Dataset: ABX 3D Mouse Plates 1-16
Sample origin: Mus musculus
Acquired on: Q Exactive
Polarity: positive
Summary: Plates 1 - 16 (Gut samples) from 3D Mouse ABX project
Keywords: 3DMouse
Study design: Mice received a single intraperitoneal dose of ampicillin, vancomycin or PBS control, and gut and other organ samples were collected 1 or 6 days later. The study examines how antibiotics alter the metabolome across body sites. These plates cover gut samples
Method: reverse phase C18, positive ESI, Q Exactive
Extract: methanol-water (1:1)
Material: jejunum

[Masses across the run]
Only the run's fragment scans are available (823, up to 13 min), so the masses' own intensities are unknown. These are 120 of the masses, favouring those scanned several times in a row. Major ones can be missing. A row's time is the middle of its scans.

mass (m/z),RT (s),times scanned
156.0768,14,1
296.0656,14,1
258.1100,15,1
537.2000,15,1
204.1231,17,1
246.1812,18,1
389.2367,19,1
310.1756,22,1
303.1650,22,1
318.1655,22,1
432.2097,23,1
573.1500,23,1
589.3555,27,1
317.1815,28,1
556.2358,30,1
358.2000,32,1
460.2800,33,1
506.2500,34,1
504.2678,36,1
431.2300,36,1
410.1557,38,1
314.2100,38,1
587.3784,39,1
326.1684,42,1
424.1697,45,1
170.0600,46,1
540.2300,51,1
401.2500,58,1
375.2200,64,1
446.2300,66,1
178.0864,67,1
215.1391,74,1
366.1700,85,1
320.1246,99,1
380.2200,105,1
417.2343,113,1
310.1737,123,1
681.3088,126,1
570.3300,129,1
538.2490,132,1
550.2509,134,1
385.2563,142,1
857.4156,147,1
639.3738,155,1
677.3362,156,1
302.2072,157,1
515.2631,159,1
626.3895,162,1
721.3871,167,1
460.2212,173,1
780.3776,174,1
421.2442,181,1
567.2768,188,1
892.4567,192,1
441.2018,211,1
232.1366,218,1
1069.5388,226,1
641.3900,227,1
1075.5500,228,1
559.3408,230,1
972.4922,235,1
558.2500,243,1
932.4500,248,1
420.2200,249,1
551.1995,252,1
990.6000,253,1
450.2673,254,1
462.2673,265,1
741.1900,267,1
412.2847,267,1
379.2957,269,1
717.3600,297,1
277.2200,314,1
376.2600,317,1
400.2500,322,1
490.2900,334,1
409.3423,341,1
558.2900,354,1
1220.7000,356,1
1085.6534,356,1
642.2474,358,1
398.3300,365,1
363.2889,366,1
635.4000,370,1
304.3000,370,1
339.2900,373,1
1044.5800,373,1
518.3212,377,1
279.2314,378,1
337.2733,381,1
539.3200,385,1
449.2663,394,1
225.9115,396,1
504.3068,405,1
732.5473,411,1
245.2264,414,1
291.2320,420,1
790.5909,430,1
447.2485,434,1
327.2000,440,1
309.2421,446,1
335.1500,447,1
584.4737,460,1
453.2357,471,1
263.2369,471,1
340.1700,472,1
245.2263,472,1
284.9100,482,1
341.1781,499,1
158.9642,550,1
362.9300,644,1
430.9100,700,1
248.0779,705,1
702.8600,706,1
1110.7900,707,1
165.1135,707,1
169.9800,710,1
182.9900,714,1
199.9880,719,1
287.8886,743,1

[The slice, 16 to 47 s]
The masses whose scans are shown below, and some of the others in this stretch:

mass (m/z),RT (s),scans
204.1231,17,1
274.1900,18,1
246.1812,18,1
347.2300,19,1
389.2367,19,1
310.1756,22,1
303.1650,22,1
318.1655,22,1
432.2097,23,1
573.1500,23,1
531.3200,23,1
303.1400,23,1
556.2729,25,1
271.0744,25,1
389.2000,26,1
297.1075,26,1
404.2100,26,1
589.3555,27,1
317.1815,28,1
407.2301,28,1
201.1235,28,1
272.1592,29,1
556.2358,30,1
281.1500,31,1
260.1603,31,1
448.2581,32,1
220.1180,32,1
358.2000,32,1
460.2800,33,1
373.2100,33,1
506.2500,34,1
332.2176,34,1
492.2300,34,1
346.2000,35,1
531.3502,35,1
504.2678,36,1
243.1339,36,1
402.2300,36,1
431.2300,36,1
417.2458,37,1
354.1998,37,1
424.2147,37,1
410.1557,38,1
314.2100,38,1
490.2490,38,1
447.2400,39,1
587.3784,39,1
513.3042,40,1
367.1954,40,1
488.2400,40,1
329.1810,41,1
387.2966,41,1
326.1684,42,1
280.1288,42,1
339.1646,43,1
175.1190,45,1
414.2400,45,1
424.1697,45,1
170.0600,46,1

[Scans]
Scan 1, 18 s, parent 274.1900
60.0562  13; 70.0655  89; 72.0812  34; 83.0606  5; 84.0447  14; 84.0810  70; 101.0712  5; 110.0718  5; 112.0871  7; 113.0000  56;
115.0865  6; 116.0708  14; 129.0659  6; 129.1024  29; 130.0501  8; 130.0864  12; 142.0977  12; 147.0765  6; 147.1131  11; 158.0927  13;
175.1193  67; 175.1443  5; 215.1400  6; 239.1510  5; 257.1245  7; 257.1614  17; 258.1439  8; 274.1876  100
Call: Likely formula C11H23N5O3 ([M+H]+, ion C11H24N5O3+). (p = 0.72).
Peak formulas, by exact mass: 70.0655 C4H8N+; 72.0812 C4H10N+; 83.0606 C4H7N2+; 84.0447 C4H6NO+; 84.0810 C5H10N+; 101.0712 C4H9N2O+; 110.0718 C5H8N3+; 112.0871 C5H10N3+; 115.0865 C5H11N2O+; 116.0708 C5H10NO2+; 129.0659 C5H9N2O2+; 130.0501 C5H8NO3+; 130.0864 C6H12NO2+; 142.0977 C6H12N3O+; 147.0765 C5H11N2O3+; 147.1131 C6H15N2O2+; 158.0927 C6H12N3O2+; 175.1193 C6H15N4O2+ (loss of C5H9NO); 175.1443 C8H19N2O2+ (loss of C3H5N3O); 215.1400 C10H19N2O3+ (loss of CH5N3); 239.1510 C11H19N4O2+ (loss of H2O + NH3); 257.1614 C11H21N4O3+ (loss of NH3); 274.1876 C11H24N5O3+ precursor

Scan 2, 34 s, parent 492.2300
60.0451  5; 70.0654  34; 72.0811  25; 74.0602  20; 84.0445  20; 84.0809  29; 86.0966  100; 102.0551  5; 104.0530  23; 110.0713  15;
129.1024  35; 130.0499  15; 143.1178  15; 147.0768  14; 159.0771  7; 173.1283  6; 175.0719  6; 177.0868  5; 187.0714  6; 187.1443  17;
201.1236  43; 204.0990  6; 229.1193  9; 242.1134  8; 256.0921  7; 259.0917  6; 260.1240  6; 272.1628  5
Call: Ranked ion formulas (unconfirmed): C19H34N5O10+, score 0.18. By mass alone: 147.0768 C5H11N2O3+, 130.0499 C5H8NO3+, 110.0713 C5H8N3+, 102.0551 C4H8NO2+, 86.0966 C5H12N+, 84.0809 C5H10N+, 84.0445 C4H6NO+, 74.0602 C3H8NO+, 72.0811 C4H10N+, 70.0654 C4H8N+, 60.0451 C2H6NO+.

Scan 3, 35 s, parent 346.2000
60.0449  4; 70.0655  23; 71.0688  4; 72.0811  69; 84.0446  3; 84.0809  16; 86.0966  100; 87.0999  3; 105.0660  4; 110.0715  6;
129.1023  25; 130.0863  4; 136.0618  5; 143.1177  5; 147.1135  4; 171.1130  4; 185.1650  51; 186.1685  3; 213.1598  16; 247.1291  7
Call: By mass alone: 110.0715 C5H8N3+, 86.0966 C5H12N+, 84.0809 C5H10N+, 72.0811 C4H10N+, 70.0655 C4H8N+.

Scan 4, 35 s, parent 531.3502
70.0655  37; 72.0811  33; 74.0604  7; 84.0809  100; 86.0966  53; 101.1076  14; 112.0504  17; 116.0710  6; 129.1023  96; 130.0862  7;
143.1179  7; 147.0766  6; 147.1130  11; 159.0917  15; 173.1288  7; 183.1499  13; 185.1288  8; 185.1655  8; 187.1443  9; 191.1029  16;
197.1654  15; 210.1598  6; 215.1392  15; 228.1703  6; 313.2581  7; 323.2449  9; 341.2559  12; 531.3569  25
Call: Likely formula C24H46N6O7 ([M+H]+, ion C24H47N6O7+). (p = 0.80). Likely class: Carboxylic acids and derivatives.
Peak formulas, by exact mass: 70.0655 C4H8N+; 72.0811 C4H10N+; 74.0604 C3H8NO+; 84.0809 C5H10N+; 86.0966 C5H12N+; 101.1076 C5H13N2+; 112.0504 C4H6N3O+; 116.0710 C5H10NO2+; 130.0862 C6H12NO2+; 143.1179 C7H15N2O+; 147.0766 C5H11N2O3+; 147.1130 C6H15N2O2+; 159.0917 C10H11N2+; 173.1288 C8H17N2O2+; 183.1499 C10H19N2O+; 185.1288 C9H17N2O2+; 185.1655 C10H21N2O+; 187.1443 C9H19N2O2+; 191.1029 C7H15N2O4+; 197.1654 C11H21N2O+; 210.1598 C11H20N3O+; 215.1392 C10H19N2O3+; 228.1703 C11H22N3O2+; 323.2449 C17H31N4O2+; 341.2559 C17H33N4O3+; 531.3569 C24H47N6O7+ precursor

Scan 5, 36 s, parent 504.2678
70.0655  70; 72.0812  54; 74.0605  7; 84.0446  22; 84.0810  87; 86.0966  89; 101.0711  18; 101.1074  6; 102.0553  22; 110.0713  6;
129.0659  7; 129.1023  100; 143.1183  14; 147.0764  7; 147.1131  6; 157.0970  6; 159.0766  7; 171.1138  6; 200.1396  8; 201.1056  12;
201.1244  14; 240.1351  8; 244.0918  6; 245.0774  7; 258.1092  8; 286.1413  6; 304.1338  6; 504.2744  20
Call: By mass alone: 159.0766 C6H11N2O3+, 147.1131 C6H15N2O2+, 147.0764 C5H11N2O3+, 143.1183 C7H15N2O+, 129.0659 C5H9N2O2+, 110.0713 C5H8N3+, 102.0553 C4H8NO2+, 101.1074 C5H13N2+, 101.0711 C4H9N2O+, 86.0966 C5H12N+, 84.0810 C5H10N+, 84.0446 C4H6NO+, 74.0605 C3H8NO+, 72.0812 C4H10N+, 70.0655 C4H8N+.

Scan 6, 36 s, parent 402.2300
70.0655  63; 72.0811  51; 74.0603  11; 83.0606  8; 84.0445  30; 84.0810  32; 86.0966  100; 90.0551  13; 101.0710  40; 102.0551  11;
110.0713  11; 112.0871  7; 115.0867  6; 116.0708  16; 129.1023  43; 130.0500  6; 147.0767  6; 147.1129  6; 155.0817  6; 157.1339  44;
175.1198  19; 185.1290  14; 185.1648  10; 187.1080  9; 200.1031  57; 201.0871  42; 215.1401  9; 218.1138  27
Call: By mass alone: 157.1339 C8H17N2O+, 155.0817 C7H11N2O2+, 147.1129 C6H15N2O2+, 147.0767 C5H11N2O3+, 130.0500 C5H8NO3+, 116.0708 C5H10NO2+, 115.0867 C5H11N2O+, 112.0871 C5H10N3+, 110.0713 C5H8N3+, 102.0551 C4H8NO2+, 101.0710 C4H9N2O+, 90.0551 C3H8NO2+, 86.0966 C5H12N+, 84.0810 C5H10N+, 84.0445 C4H6NO+, 83.0606 C4H7N2+, 74.0603 C3H8NO+, 72.0811 C4H10N+, 70.0655 C4H8N+.

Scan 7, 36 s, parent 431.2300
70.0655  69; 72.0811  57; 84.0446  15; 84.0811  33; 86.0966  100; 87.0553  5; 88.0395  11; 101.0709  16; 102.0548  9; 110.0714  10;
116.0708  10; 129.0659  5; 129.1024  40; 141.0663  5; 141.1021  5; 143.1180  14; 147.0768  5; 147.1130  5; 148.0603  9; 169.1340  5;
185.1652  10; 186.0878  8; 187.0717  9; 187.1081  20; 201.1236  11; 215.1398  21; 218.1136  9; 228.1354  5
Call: Ranked ion formulas (unconfirmed): C19H33N6NaO2P+, score 0.15. By mass alone: 169.1340 C9H17N2O+, 143.1180 C7H15N2O+, 116.0708 C5H10NO2+, 110.0714 C5H8N3+, 102.0548 C4H8NO2+, 101.0709 C4H9N2O+, 88.0395 C3H6NO2+, 86.0966 C5H12N+, 84.0811 C5H10N+, 84.0446 C4H6NO+, 72.0811 C4H10N+, 70.0655 C4H8N+.

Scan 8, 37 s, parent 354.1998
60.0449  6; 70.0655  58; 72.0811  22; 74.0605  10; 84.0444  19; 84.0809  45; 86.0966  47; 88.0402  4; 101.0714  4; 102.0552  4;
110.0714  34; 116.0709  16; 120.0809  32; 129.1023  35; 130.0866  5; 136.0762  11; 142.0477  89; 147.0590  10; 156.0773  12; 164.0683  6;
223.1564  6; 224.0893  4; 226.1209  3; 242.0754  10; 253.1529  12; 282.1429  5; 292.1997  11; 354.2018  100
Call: Likely formula C15H29N3O5 ([M+Na]+, ion C15H29N3NaO5+). (p = 0.87).
Peak formulas, by exact mass: 60.0449 C2H6NO+; 70.0655 C4H8N+; 72.0811 C4H10N+; 74.0605 C3H8NO+; 84.0444 C4H6NO+; 84.0809 C5H10N+; 86.0966 C5H12N+; 88.0402 C3H6NO2+; 101.0714 C4H9N2O+; 102.0552 C4H8NO2+; 110.0714 C5H8N3+; 116.0709 C5H10NO2+; 120.0809 C8H10N+; 130.0866 C6H12NO2+; 136.0762 C8H10NO+; 142.0477 C4H9NNaO3+; 156.0773 C6H10N3O2+; 164.0683 C7H11NNaO2+; 224.0893 C9H15NNaO4+; 242.0754 C7H13N3NaO5+; 253.1529 C11H22N2NaO3+; 282.1429 C11H21N3NaO4+ (loss of C4H8O); 292.1997 C14H27N3NaO2+ (loss of CH2O3); 354.2018 C15H29N3NaO5+ precursor

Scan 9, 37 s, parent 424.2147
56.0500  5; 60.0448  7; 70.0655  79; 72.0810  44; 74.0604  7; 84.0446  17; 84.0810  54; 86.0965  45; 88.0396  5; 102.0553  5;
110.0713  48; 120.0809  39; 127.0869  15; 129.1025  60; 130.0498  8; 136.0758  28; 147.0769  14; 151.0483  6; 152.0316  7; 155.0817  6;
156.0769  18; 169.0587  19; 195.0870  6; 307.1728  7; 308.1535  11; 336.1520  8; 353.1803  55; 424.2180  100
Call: Likely formula C17H31N5O6 ([M+Na]+, ion C17H31N5NaO6+). A better scan would help confirm this. (p = 0.82).
Structure candidates for C17H31N5O6 [M+Na]+, most likely first: 11% CCC(C)C(NC(=O)C(C)NC(=O)C(N)CCC(N)=O)C(=O)NC(C)C(=O)O (in silico); 4% CC(C)CC(NC(=O)C(C)NC(=O)C(N)CCC(N)=O)C(=O)NC(C)C(=O)O (in silico); 85% not listed
Peak formulas, by exact mass: 56.0500 C3H6N+; 60.0448 C2H6NO+; 70.0655 C4H8N+; 72.0810 C4H10N+; 74.0604 C3H8NO+; 84.0446 C4H6NO+; 84.0810 C5H10N+; 86.0965 C5H12N+; 88.0396 C3H6NO2+; 102.0553 C4H8NO2+; 110.0713 C5H8N3+; 120.0809 C8H10N+; 127.0869 C6H11N2O+; 130.0498 C5H8NO3+; 136.0758 C8H10NO+; 147.0769 C5H11N2O3+; 151.0483 C5H8N2NaO2+; 152.0316 C5H7NNaO3+; 155.0817 C7H11N2O2+; 156.0769 C6H10N3O2+; 169.0587 C5H10N2NaO3+; 308.1535 C8H23N5NaO6+; 336.1520 C14H23N3NaO5+ (loss of C3H8N2O); 353.1803 C14H26N4NaO5+ (loss of C3H5NO); 424.2180 C17H31N5NaO6+ precursor

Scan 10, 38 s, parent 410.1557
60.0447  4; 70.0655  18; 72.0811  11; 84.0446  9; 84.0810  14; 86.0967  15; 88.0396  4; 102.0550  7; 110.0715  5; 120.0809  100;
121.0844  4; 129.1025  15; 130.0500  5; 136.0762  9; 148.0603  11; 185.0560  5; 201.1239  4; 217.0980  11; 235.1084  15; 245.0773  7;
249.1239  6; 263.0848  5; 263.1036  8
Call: [M+H]+ of C18H23N3O8; a weak lead is Phe-Asp-Glu, NC(Cc1ccccc1)C(=O)NC(CC(=O)O)C(=O)NC(CCC(=O)O)C(=O)O or something close to it. (p = 0.52). Likely class: Polypeptides.
Structure candidates for C18H23N3O8 [M+H]+, most likely first: 15% Phe-Asp-Glu, NC(Cc1ccccc1)C(=O)NC(CC(=O)O)C(=O)NC(CCC(=O)O)C(=O)O; 85% not listed
Peak formulas, by exact mass: 70.0655 C4H8N+; 72.0811 C4H10N+; 84.0446 C4H6NO+; 84.0810 C5H10N+; 86.0967 C5H12N+; 88.0396 C3H6NO2+; 102.0550 C4H8NO2+; 110.0715 C5H8N3+; 120.0809 C8H10N+; 130.0500 C5H8NO3+; 136.0762 C8H10NO+; 148.0603 C5H10NO4+; 185.0560 C7H9N2O4+; 217.0980 C12H13N2O2+; 235.1084 C12H15N2O3+; 245.0773 C9H13N2O6+; 249.1239 C13H17N2O3+; 263.1036 C13H15N2O4+

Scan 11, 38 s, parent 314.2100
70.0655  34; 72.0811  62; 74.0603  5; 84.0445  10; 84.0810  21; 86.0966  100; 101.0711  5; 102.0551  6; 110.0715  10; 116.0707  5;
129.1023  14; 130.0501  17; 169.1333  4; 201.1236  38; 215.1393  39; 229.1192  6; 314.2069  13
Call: Likely formula C15H27N3O4 ([M+H]+, ion C15H28N3O4+). (p = 0.74).
Peak formulas, by exact mass: 70.0655 C4H8N+; 72.0811 C4H10N+; 74.0603 C3H8NO+; 84.0445 C4H6NO+; 84.0810 C5H10N+; 86.0966 C5H12N+; 101.0711 C4H9N2O+; 102.0551 C4H8NO2+; 110.0715 C5H8N3+; 116.0707 C5H10NO2+; 130.0501 C5H8NO3+; 201.1236 C9H17N2O3+; 215.1393 C10H19N2O3+ (loss of C5H9NO); 229.1192 C10H17N2O4+ (loss of C5H11N); 314.2069 C15H28N3O4+ precursor

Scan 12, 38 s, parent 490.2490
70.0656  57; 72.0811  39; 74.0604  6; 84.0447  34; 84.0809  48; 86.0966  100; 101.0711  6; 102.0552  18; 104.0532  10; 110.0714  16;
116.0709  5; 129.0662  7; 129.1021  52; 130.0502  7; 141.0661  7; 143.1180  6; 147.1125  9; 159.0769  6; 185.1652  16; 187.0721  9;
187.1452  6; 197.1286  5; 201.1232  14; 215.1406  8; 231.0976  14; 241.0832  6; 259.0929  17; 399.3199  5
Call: Likely formula C20H35N5O9 ([M+H]+, ion C20H36N5O9+). A better scan would help confirm this. (p = 0.79).
Peak formulas, by exact mass: 70.0656 C4H8N+; 72.0811 C4H10N+; 74.0604 C3H8NO+; 84.0447 C4H6NO+; 84.0809 C5H10N+; 86.0966 C5H12N+; 101.0711 C4H9N2O+; 102.0552 C4H8NO2+; 110.0714 C5H8N3+; 116.0709 C5H10NO2+; 129.0662 C5H9N2O2+; 130.0502 C5H8NO3+; 141.0661 C6H9N2O2+; 143.1180 C7H15N2O+; 147.1125 C6H15N2O2+; 159.0769 C6H11N2O3+; 185.1652 C10H21N2O+; 187.0721 C7H11N2O4+; 187.1452 C9H19N2O2+; 197.1286 C10H17N2O2+; 201.1232 C9H17N2O3+; 231.0976 C9H15N2O5+; 241.0832 C10H13N2O5+; 259.0929 C10H15N2O6+

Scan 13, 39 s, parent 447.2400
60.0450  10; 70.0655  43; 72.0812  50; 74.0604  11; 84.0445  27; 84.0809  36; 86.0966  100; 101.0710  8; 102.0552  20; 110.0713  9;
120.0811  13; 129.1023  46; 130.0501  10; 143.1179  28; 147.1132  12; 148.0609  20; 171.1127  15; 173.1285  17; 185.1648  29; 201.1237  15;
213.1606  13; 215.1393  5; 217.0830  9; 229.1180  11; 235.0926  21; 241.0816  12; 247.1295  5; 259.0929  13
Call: By mass alone: 147.1132 C6H15N2O2+, 130.0501 C5H8NO3+, 120.0811 C8H10N+, 110.0713 C5H8N3+, 102.0552 C4H8NO2+, 101.0710 C4H9N2O+, 86.0966 C5H12N+, 84.0809 C5H10N+, 84.0445 C4H6NO+, 74.0604 C3H8NO+, 72.0812 C4H10N+, 70.0655 C4H8N+, 60.0450 C2H6NO+.

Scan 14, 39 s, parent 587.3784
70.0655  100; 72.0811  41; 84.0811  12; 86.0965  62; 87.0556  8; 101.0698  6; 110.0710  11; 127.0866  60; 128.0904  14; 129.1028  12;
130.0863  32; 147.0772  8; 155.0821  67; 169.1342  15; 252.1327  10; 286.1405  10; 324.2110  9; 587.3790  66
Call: Ion formula probably C26H49N8O7+. What was isolated is the M+2 isotope of that ion. (p = 0.56)

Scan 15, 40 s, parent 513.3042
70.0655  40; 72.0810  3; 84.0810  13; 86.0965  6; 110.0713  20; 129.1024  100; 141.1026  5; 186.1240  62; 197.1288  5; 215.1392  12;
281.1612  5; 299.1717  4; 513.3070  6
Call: Ion formula probably C23H41N6O7+. This ion alone may not settle the call. (p = 0.55).
Peak formulas, by exact mass: 70.0655 C4H8N+; 84.0810 C5H10N+; 86.0965 C5H12N+; 110.0713 C5H8N3+; 141.1026 C7H13N2O+; 186.1240 C8H16N3O2+; 197.1288 C10H17N2O2+; 215.1392 C10H19N2O3+; 513.3070 C23H41N6O7+ precursor

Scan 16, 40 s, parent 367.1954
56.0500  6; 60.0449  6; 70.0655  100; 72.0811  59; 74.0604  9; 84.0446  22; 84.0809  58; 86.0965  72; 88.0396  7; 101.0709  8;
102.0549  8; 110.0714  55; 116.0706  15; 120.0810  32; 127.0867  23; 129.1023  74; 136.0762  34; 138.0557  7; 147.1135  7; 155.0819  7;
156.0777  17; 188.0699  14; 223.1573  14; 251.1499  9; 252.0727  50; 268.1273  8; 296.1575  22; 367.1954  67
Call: Likely formula C15H28N4O5 ([M+Na]+, ion C15H28N4NaO5+). This ion alone may not settle the call. (p = 0.89).
Peak formulas, by exact mass: 56.0500 C3H6N+; 60.0449 C2H6NO+; 70.0655 C4H8N+; 72.0811 C4H10N+; 74.0604 C3H8NO+; 84.0446 C4H6NO+; 84.0809 C5H10N+; 86.0965 C5H12N+; 88.0396 C3H6NO2+; 101.0709 C4H9N2O+; 102.0549 C4H8NO2+; 110.0714 C5H8N3+; 116.0706 C5H10NO2+; 120.0810 C8H10N+; 127.0867 C6H11N2O+; 136.0762 C8H10NO+; 138.0557 C7H8NO2+; 147.1135 C6H15N2O2+; 155.0819 C7H11N2O2+; 188.0699 C11H10NO2+; 223.1573 C13H21NO2+•; 251.1499 C12H19N4O2+; 252.0727 C9H13N2NaO5+•; 268.1273 C10H19N3NaO4+ (loss of C5H9NO); 296.1575 C12H23N3NaO4+ (loss of C3H5NO); 367.1954 C15H28N4NaO5+ precursor

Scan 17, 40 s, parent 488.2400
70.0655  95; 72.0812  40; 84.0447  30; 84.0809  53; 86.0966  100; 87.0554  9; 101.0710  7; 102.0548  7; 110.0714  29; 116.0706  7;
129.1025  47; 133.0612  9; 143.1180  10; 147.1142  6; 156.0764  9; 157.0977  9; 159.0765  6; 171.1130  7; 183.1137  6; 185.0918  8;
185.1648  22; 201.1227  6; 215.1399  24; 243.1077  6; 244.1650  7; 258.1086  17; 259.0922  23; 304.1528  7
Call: Ranked ion formulas (unconfirmed): C25H34N3O7+, score 0.09. By mass alone: 171.1130 C8H15N2O2+, 159.0765 C6H11N2O3+, 157.0977 C7H13N2O2+, 156.0764 C6H10N3O2+, 143.1180 C7H15N2O+, 116.0706 C5H10NO2+, 110.0714 C5H8N3+, 102.0548 C4H8NO2+, 101.0710 C4H9N2O+, 87.0554 C3H7N2O+, 86.0966 C5H12N+, 84.0809 C5H10N+, 84.0447 C4H6NO+, 72.0812 C4H10N+, 70.0655 C4H8N+.

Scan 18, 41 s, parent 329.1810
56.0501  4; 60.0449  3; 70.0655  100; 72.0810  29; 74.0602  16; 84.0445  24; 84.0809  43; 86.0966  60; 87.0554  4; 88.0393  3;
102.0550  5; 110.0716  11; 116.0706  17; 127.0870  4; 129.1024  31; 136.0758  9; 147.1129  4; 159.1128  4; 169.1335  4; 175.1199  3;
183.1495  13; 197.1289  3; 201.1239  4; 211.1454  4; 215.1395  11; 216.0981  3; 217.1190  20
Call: Ion formula probably C14H25N4O5+. (p = 0.55).
Peak formulas, by exact mass: 70.0655 C4H8N+; 72.0810 C4H10N+; 74.0602 C3H8NO+; 84.0445 C4H6NO+; 84.0809 C5H10N+; 86.0966 C5H12N+; 87.0554 C3H7N2O+; 102.0550 C4H8NO2+; 110.0716 C5H8N3+; 116.0706 C5H10NO2+; 127.0870 C6H11N2O+; 136.0758 C8H10NO+; 147.1129 C6H15N2O2+; 183.1495 C10H19N2O+; 211.1454 C11H19N2O2+; 215.1395 C10H19N2O3+; 217.1190 C9H17N2O4+

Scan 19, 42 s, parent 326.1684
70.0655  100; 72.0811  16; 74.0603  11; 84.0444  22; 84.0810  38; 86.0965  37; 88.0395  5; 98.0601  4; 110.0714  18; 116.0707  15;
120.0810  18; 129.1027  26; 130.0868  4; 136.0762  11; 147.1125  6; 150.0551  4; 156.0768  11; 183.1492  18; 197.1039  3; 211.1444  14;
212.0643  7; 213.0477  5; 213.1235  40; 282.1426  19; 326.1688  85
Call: Likely formula C13H25N3O5 ([M+Na]+, ion C13H25N3NaO5+). (p = 0.72).
Peak formulas, by exact mass: 70.0655 C4H8N+; 72.0811 C4H10N+; 74.0603 C3H8NO+; 84.0444 C4H6NO+; 84.0810 C5H10N+; 86.0965 C5H12N+; 88.0395 C3H6NO2+; 110.0714 C5H8N3+; 116.0707 C5H10NO2+; 120.0810 C8H10N+; 136.0762 C8H10NO+; 147.1125 C6H15N2O2+; 156.0768 C6H10N3O2+; 183.1492 C10H19N2O+; 211.1444 C11H19N2O2+; 212.0643 C6H11N3NaO4+; 213.0477 C6H10N2NaO5+; 213.1235 C10H17N2O3+; 282.1426 C11H21N3NaO4+ (loss of C2H4O); 326.1688 C13H25N3NaO5+ precursor

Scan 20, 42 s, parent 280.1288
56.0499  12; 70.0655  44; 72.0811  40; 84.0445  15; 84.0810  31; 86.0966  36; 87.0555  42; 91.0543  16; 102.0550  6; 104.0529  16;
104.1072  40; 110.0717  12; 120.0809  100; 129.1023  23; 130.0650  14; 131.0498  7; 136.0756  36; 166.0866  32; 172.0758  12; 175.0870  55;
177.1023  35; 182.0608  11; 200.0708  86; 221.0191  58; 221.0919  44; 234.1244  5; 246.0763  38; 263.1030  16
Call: [M+H]+ of C13H17N3O4; a weak lead is asparaginyl-phenylalanine, NC(=O)CC(N)C(=O)NC(Cc1ccccc1)C(=O)O or something close to it. (p = 0.68).
Peak formulas, by exact mass: 56.0499 C3H6N+; 70.0655 C4H8N+; 72.0811 C4H10N+; 84.0445 C4H6NO+; 84.0810 C5H10N+; 86.0966 C5H12N+; 87.0555 C3H7N2O+; 91.0543 C7H7+; 102.0550 C4H8NO2+; 104.1072 C5H14NO+; 110.0717 C5H8N3+; 120.0809 C8H10N+; 130.0650 C9H8N+; 131.0498 C9H7O+; 136.0756 C8H10NO+; 166.0866 C9H12NO2+; 172.0758 C11H10NO+; 175.0870 C10H11N2O+; 177.1023 C10H13N2O+; 182.0608 C12H8NO+; 200.0708 C12H10NO2+; 221.0919 C11H13N2O3+ (loss of C2H5NO); 234.1244 C12H16N3O2+ (loss of CH2O2); 263.1030 C13H15N2O4+ (loss of NH3)

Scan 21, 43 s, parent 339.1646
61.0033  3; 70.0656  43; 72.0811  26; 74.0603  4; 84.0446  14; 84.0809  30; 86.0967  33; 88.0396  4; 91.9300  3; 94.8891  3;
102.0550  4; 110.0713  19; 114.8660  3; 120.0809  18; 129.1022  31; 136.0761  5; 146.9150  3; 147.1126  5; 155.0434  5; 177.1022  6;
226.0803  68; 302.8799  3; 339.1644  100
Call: Ion formula probably C13H24N4NaO5+. (p = 0.53).
Peak formulas, by exact mass: 70.0656 C4H8N+; 72.0811 C4H10N+; 74.0603 C3H8NO+; 84.0446 C4H6NO+; 84.0809 C5H10N+; 86.0967 C5H12N+; 88.0396 C3H6NO2+; 102.0550 C4H8NO2+; 110.0713 C5H8N3+; 120.0809 C8H10N+; 136.0761 C8H10NO+; 147.1126 C6H15N2O2+; 155.0434 C4H8N2NaO3+; 177.1022 C10H13N2O+; 226.0803 C7H13N3NaO4+; 339.1644 C13H24N4NaO5+ precursor

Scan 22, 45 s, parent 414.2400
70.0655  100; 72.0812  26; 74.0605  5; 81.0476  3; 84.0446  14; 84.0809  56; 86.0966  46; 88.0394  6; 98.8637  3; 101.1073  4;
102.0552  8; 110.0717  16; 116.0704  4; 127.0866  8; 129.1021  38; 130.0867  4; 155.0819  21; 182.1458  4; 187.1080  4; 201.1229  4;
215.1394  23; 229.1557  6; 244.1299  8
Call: Ranked ion formulas (unconfirmed): C23H32N3O4+, score 0.13. By mass alone: 155.0819 C7H11N2O2+, 102.0552 C4H8NO2+, 88.0394 C3H6NO2+, 86.0966 C5H12N+, 84.0809 C5H10N+, 84.0446 C4H6NO+, 72.0812 C4H10N+, 70.0655 C4H8N+.

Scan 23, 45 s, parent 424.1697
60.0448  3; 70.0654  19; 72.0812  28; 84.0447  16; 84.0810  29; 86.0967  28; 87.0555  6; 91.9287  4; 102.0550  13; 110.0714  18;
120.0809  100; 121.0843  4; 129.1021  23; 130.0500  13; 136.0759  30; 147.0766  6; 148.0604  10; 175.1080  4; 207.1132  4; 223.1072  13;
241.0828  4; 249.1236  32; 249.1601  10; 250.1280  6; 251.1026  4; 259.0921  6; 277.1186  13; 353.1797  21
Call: [M+H]+ of C19H25N3O8; a weak lead is Phe-Glu-Glu, NC(Cc1ccccc1)C(=O)NC(CCC(=O)O)C(=O)NC(CCC(=O)O)C(=O)O or something close to it. (p = 0.52).
Structure candidates for C19H25N3O8 [M+H]+, most likely first: 39% Phe-Glu-Glu, NC(Cc1ccccc1)C(=O)NC(CCC(=O)O)C(=O)NC(CCC(=O)O)C(=O)O; 9% Glu-Phe-Glu, NC(CCC(=O)O)C(=O)NC(Cc1ccccc1)C(=O)NC(CCC(=O)O)C(=O)O; 52% not listed
Peak formulas, by exact mass: 70.0654 C4H8N+; 72.0812 C4H10N+; 84.0447 C4H6NO+; 84.0810 C5H10N+; 86.0967 C5H12N+; 87.0555 C3H7N2O+; 102.0550 C4H8NO2+; 110.0714 C5H8N3+; 120.0809 C8H10N+; 130.0500 C5H8NO3+; 136.0759 C8H10NO+; 147.0766 C5H11N2O3+; 148.0604 C5H10NO4+; 207.1132 C11H15N2O2+; 223.1072 C11H15N2O3+; 241.0828 C10H13N2O5+; 249.1236 C13H17N2O3+; 249.1601 C14H21N2O2+; 259.0921 C10H15N2O6+; 277.1186 C14H17N2O4+

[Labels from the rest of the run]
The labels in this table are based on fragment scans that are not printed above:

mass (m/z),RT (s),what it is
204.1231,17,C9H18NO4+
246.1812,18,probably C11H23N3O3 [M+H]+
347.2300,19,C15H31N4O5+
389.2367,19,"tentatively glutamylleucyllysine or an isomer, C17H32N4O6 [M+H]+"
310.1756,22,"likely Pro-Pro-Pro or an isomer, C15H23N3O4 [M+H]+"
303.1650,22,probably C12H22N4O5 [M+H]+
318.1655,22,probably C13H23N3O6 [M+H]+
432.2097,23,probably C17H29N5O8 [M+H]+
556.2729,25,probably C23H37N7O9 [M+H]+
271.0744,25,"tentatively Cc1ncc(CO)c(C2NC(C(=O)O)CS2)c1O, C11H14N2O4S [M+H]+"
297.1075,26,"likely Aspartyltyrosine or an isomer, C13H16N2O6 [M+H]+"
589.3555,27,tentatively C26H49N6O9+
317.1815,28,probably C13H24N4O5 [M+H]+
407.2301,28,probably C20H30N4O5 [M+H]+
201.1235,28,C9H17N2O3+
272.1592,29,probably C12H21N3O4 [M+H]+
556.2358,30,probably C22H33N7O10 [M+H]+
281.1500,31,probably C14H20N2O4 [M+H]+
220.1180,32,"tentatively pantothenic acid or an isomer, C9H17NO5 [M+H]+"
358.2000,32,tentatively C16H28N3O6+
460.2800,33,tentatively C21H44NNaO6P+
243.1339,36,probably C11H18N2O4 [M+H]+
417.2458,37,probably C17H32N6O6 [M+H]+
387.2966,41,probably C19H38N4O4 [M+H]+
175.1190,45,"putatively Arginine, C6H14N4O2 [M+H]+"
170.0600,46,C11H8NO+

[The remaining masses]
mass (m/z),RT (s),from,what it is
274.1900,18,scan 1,probably C11H23N5O3 [M+H]+
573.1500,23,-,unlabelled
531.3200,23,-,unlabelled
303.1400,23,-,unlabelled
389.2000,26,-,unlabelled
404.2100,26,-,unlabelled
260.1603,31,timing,probably [M+NH4]+ of the molecule that gives 243.1339 (C11H18N2O4)
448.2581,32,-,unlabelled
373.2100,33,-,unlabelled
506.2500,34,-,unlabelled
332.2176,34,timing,probably [M+H]+ of the molecule that gives 354.1998 (C15H29N3O5)
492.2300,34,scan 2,unlabelled
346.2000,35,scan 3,unlabelled
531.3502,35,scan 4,probably C24H46N6O7 [M+H]+
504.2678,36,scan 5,unlabelled
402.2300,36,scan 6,unlabelled
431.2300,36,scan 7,unlabelled
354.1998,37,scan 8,probably C15H29N3O5 [M+Na]+
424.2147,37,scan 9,probably C17H31N5O6 [M+Na]+
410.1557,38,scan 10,"tentatively Phe-Asp-Glu or an isomer, C18H23N3O8 [M+H]+"
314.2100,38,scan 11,probably C15H27N3O4 [M+H]+
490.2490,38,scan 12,probably C20H35N5O9 [M+H]+
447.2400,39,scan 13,unlabelled
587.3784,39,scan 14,perhaps an isotope peak of C26H49N8O7+
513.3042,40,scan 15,tentatively C23H41N6O7+
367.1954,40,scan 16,probably C15H28N4O5 [M+Na]+
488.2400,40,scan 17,unlabelled
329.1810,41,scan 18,tentatively C14H25N4O5+
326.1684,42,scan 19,probably C13H25N3O5 [M+Na]+
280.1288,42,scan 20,"tentatively asparaginyl-phenylalanine or an isomer, C13H17N3O4 [M+H]+"
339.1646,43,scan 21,tentatively C13H24N4NaO5+
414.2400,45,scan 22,unlabelled
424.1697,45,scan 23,"tentatively Phe-Glu-Glu or an isomer, C19H25N3O8 [M+H]+"

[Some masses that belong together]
- At 36 s, 2 masses probably come from one molecule, C11H18N2O4: 243.1339 [M+H]+ and 260.1603 [M+NH4]+.
- At 37 s, 2 masses probably come from one molecule, C15H29N3O5: 354.1998 [M+Na]+ and 332.2176 [M+H]+.